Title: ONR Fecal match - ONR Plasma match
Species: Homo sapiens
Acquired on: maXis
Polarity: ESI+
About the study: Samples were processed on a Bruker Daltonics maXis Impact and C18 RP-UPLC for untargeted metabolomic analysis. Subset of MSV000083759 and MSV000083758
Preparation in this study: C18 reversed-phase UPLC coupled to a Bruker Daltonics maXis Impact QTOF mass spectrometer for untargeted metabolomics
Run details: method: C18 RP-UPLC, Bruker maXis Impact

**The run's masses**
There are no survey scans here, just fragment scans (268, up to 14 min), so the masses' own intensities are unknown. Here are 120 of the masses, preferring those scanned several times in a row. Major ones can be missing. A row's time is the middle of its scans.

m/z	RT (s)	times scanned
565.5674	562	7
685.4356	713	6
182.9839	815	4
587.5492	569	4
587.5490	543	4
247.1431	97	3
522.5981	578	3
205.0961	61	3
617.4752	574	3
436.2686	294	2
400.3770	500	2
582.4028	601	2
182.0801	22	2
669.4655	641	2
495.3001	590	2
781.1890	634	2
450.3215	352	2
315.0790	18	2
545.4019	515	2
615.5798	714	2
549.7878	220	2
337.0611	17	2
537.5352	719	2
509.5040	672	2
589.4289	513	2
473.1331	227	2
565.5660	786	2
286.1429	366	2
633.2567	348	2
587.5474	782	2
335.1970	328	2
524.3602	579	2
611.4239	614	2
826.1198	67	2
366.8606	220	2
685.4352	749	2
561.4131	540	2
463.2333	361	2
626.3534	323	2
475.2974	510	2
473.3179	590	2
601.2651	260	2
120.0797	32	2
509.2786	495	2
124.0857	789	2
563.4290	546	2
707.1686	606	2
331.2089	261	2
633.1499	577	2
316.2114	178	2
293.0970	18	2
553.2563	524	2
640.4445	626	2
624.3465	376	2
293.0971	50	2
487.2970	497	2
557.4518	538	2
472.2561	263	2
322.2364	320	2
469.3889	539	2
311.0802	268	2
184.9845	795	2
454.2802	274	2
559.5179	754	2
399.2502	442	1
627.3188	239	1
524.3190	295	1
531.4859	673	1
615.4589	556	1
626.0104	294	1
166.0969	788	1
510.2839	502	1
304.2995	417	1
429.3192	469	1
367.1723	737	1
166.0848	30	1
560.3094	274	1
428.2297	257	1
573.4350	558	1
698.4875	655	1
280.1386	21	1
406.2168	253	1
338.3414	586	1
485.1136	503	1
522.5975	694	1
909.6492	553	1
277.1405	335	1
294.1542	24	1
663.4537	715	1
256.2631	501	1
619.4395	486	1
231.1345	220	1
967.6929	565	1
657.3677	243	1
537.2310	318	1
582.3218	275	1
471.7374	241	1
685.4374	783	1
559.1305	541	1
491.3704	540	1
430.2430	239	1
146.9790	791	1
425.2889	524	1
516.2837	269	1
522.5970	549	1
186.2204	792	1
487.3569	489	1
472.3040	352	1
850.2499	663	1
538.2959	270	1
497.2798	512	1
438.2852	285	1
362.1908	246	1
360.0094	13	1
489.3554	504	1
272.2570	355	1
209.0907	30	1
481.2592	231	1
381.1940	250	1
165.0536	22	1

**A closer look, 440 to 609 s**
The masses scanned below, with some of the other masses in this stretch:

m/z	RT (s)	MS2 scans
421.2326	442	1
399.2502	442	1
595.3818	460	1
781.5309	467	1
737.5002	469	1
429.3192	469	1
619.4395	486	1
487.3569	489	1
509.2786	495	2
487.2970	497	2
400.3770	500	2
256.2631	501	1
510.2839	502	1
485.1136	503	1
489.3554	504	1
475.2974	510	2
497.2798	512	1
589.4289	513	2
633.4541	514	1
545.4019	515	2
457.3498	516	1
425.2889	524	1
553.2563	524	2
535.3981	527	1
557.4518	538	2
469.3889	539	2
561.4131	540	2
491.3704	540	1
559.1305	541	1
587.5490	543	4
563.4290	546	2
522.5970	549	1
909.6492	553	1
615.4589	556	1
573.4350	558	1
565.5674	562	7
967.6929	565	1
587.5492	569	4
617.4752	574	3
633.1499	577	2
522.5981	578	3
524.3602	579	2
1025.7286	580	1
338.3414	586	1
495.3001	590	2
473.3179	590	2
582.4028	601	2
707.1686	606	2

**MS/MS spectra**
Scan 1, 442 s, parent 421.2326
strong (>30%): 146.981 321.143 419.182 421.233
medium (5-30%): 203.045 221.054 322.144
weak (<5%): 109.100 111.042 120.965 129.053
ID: Ion C18H39NaO7P+, likely [M+Na]+ of C18H39O7P; structure open. Likely class: Organic phosphoric acids and derivatives.
Structure candidates for C18H39O7P [M+Na]+, most likely first: Tri(butoxyethyl)phosphate, CCCCOCCOP(=O)(OCCOCCCC)OCCOCCCC: 0.16; not listed: 0.84
Annotated peaks: 421.233 C18H39NaO7P+ (precursor); 321.143 C12H27NaO6P+; 146.981 C2H5NaO4P+; 129.053 C6H9O3+; 109.100 C8H13+

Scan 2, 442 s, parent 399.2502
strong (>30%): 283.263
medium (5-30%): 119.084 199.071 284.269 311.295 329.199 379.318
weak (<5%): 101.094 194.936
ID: Elutes with scan 1, and together they fit one molecule, C18H39O7P, as [M+Na]+ there and [M+H]+ here. That would make the ion C18H40O7P+.

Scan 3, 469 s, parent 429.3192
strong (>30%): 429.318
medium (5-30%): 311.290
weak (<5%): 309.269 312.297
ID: Best ion formula, uncertain: C24H45O6+.
Structure candidates for C24H44O6 [M+H]+, most likely first: 4-(2-octadecanoyloxyethoxy)-4-oxobutanoic acid, CCCCCCCCCCCCCCCCCC(=O)OCCOC(=O)CCC(=O)O: 0.48; not listed: 0.52
Annotated peaks: 429.318 C24H45O6+ (precursor); 311.290 C20H39O2+

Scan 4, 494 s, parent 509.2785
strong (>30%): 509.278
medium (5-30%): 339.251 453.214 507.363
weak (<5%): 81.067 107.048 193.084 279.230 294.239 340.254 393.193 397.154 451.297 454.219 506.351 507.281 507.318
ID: Best ion formula, uncertain: C29H43NaO4P+. This ion alone may not settle the call.

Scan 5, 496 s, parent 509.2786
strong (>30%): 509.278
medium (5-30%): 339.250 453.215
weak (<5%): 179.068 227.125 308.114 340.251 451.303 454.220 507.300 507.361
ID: Best ion formula, uncertain: C29H43NaO4P+. This ion alone may not settle the call.

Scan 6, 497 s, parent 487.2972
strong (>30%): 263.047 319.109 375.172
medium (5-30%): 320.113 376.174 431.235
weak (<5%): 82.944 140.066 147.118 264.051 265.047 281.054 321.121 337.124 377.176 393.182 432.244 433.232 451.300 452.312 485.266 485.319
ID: [M+H]+ of C29H43O4P; best candidate, uncertain: CC(C)(C)c1cc2c(c(C(C)(C)C)c1)OP(=O)(O)Oc1c(cc(C(C)(C)C)cc1C(C)(C)C)C2. Likely class: Organic phosphoric acids and derivatives.
Structure candidates for C29H43O4P [M+H]+, most likely first: CC(C)(C)c1cc2c(c(C(C)(C)C)c1)OP(=O)(O)Oc1c(cc(C(C)(C)C)cc1C(C)(C)C)C2: 0.58; not listed: 0.42
Annotated peaks: 431.235 C25H36O4P+ loss of C4H8; 375.172 C21H28O4P+; 319.109 C17H20O4P+

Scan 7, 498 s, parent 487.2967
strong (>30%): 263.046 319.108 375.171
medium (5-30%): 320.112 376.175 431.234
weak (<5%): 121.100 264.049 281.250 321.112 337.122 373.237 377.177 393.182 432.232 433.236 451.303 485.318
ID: [M+H]+ of C29H43O4P; best candidate, uncertain: CC(C)(C)c1cc2c(c(C(C)(C)C)c1)OP(=O)(O)Oc1c(cc(C(C)(C)C)cc1C(C)(C)C)C2. Likely class: Organic phosphoric acids and derivatives.
Structure candidates for C29H43O4P [M+H]+, most likely first: CC(C)(C)c1cc2c(c(C(C)(C)C)c1)OP(=O)(O)Oc1c(cc(C(C)(C)C)cc1C(C)(C)C)C2: 0.58; not listed: 0.42
Annotated peaks: 431.234 C25H36O4P+ loss of C4H8; 375.171 C21H28O4P+; 319.108 C17H20O4P+

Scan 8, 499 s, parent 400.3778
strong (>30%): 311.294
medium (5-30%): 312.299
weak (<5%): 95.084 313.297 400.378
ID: [M]+ of C24H50NO3; a weak lead is 2-hydroxyethyl-dimethyl-(2-octadecanoyloxyethyl)azanium, CCCCCCCCCCCCCCCCCC(=O)OCC[N+](C)(C)CCO or something close to it.
Annotated peaks: 400.378 C24H50NO3+ (precursor); 311.294 C20H39O2+ loss of C4H11NO

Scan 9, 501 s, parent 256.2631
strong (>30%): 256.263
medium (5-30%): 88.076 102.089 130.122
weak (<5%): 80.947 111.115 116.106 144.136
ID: [M+H]+ of C16H33NO; probably Palmitamide, CCCCCCCCCCCCCCCC(N)=O or a near isomer.
Annotated peaks: 256.263 C16H34NO+ (precursor); 144.136 C8H18NO+; 130.122 C7H16NO+; 116.106 C6H14NO+; 111.115 C8H15+; 102.089 C5H12NO+; 88.076 C4H10NO+

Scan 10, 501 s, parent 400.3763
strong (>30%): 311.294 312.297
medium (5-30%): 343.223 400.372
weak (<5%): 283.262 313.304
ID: Best ion formula, uncertain: C24H50NO3+.
Structure candidates for C24H50NO3 [M]+, most likely first: 2-hydroxyethyl-dimethyl-(2-octadecanoyloxyethyl)azanium, CCCCCCCCCCCCCCCCCC(=O)OCC[N+](C)(C)CCO: 0.45; not listed: 0.55
Annotated peaks: 400.372 C24H50NO3+ (precursor); 311.294 C20H39O2+ loss of C4H11NO; 283.262 C18H35O2+

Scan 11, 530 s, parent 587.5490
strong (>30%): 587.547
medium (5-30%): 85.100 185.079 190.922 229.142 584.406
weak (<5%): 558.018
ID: Best ion formula, uncertain: C36H72N2NaO2+. This ion alone may not settle the call.

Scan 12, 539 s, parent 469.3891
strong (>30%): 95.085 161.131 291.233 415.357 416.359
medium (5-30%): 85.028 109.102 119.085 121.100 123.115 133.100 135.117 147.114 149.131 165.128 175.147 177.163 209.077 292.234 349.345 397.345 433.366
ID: Best ion formula, uncertain: C28H53O5+. A better scan would help confirm this.
Annotated peaks: 433.366 C28H49O3+ loss of 2 H2O; 415.357 C28H47O2+ loss of 3 H2O; 397.345 C28H45O+; 349.345 C24H45O+; 177.163 C13H21+; 175.147 C13H19+; 165.128 C11H17O+; 161.131 C12H17+; 149.131 C11H17+; 147.114 C11H15+; 135.117 C10H15+; 133.100 C10H13+; 123.115 C9H15+; 121.100 C9H13+; 119.085 C9H11+; 109.102 C8H13+; 95.085 C7H11+; 85.028 C4H5O2+

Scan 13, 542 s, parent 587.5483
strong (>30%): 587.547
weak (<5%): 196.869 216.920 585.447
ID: Ion formula C36H72N2NaO2+; adduct and structure open. This ion alone may not settle the call.

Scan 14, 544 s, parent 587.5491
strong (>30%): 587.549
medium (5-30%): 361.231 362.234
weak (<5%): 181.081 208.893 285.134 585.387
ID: Ion formula C36H72N2NaO2+; adduct and structure open. This ion alone may not settle the call.

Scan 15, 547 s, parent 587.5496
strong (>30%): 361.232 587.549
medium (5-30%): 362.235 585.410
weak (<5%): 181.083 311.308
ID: Ion formula C36H72N2NaO2+; adduct and structure open. This ion alone may not settle the call.

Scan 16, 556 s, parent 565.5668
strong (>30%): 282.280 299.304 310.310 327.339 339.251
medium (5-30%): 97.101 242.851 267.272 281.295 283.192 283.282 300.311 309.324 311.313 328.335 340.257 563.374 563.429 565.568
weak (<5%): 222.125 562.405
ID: Ion C36H73N2O2+, likely [M+H]+ of C36H72N2O2; structure open.

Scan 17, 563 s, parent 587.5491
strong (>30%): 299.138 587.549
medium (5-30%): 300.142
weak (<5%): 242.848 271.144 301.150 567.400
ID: Ion formula C36H72N2NaO2+; adduct and structure open. This ion alone may not settle the call.

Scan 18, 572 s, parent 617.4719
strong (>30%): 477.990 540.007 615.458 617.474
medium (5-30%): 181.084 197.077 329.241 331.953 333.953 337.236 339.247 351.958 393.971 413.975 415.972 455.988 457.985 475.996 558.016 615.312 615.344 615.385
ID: Best ion formula, uncertain: C36H66NaO6+. A better scan would help confirm this.

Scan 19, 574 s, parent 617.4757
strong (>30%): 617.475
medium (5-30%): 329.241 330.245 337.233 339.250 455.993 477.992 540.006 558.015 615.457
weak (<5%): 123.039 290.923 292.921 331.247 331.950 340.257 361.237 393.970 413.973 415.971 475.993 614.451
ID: Best ion formula, uncertain: C36H66NaO6+. A better scan would help confirm this.

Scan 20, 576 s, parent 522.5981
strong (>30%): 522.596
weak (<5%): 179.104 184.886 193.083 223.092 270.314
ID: Ion formula C36H76N+; adduct and structure open. A better scan would help confirm this.

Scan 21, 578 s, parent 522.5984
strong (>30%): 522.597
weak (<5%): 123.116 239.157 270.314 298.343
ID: Best ion formula, uncertain: C36H76N+.
Annotated peaks: 522.597 C36H76N+ (precursor); 298.343 C20H44N+; 270.314 C18H40N+

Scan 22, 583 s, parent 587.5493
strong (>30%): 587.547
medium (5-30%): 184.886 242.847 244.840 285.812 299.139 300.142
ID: Ion formula C36H72N2NaO2+; adduct and structure open. This ion alone may not settle the call.

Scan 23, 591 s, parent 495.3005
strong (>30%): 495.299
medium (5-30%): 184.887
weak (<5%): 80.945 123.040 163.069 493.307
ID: Ion formula C29H45NaO3P+; adduct and structure open. This ion alone may not settle the call.

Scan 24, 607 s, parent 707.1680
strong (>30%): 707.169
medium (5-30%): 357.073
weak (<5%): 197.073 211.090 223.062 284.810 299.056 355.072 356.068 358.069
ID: Reads as siloxane background ion. A better scan would help confirm this.

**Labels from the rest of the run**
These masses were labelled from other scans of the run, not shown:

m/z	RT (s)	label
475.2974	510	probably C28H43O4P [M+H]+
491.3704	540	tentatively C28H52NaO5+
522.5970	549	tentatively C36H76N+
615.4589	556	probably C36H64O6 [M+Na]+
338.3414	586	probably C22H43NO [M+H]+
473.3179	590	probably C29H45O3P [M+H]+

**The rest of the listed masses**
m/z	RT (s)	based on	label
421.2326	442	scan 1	probably C18H39O7P [M+Na]+
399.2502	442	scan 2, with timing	probably [M+H]+ of the molecule that gives 421.2326 (C18H39O7P)
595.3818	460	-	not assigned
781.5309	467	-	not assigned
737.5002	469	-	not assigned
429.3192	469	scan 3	tentatively C24H45O6+
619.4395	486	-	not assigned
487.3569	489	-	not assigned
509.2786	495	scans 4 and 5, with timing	probably [M+Na]+ of the molecule that gives 487.2970 (C29H43O4P), usually a lab contaminant
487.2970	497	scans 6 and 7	tentatively CC(C)(C)c1cc2c(c(C(C)(C)C)c1)OP(=O)(O)Oc1c(cc(C(C)(C)C)cc1C(C)(C)C)C2, C29H43O4P [M+H]+, usually a lab contaminant
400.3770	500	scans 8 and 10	tentatively 2-hydroxyethyl-dimethyl-(2-octadecanoyloxyethyl)azanium or an isomer, C24H50NO3 [M]+, usually a lab contaminant
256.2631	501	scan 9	likely Palmitamide or an isomer, C16H33NO [M+H]+, usually a lab contaminant
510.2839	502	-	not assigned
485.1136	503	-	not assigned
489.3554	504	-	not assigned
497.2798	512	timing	probably [M+Na]+ of the molecule that gives 475.2974 (C28H43O4P)
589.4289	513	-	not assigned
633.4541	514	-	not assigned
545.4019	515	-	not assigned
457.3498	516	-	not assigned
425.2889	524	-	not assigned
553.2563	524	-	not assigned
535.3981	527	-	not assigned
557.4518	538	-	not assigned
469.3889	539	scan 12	tentatively C28H53O5+
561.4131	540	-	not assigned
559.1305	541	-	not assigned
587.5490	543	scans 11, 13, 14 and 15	tentatively C36H72N2NaO2+
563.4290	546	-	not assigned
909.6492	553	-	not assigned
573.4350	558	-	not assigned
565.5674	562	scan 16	probably C36H72N2O2 [M+H]+
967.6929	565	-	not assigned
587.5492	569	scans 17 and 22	probably C36H72N2NaO2+
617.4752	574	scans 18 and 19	tentatively C36H66NaO6+
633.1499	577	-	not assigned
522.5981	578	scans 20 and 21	probably C36H76N+
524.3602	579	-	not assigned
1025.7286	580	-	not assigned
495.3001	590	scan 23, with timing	probably [M+Na]+ of the molecule that gives 473.3179 (C29H45O3P)
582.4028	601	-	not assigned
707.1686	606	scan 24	probably a siloxane background ion

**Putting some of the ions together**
- At 442 s, 2 masses probably come from one molecule, C18H39O7P: 421.2326 [M+Na]+ and 399.2502 [M+H]+.
- At 497 s, 2 masses probably come from one molecule, tentatively CC(C)(C)c1cc2c(c(C(C)(C)C)c1)OP(=O)(O)Oc1c(cc(C(C)(C)C)cc1C(C)(C)C)C2 (C29H43O4P), usually a lab contaminant: 487.2970 [M+H]+ and 509.2786 [M+Na]+.
- At 510 s, 2 masses probably come from one molecule, C28H43O4P: 475.2974 [M+H]+ and 497.2798 [M+Na]+.
- At 590 s, 2 masses probably come from one molecule, C29H45O3P: 473.3179 [M+H]+ and 495.3001 [M+Na]+.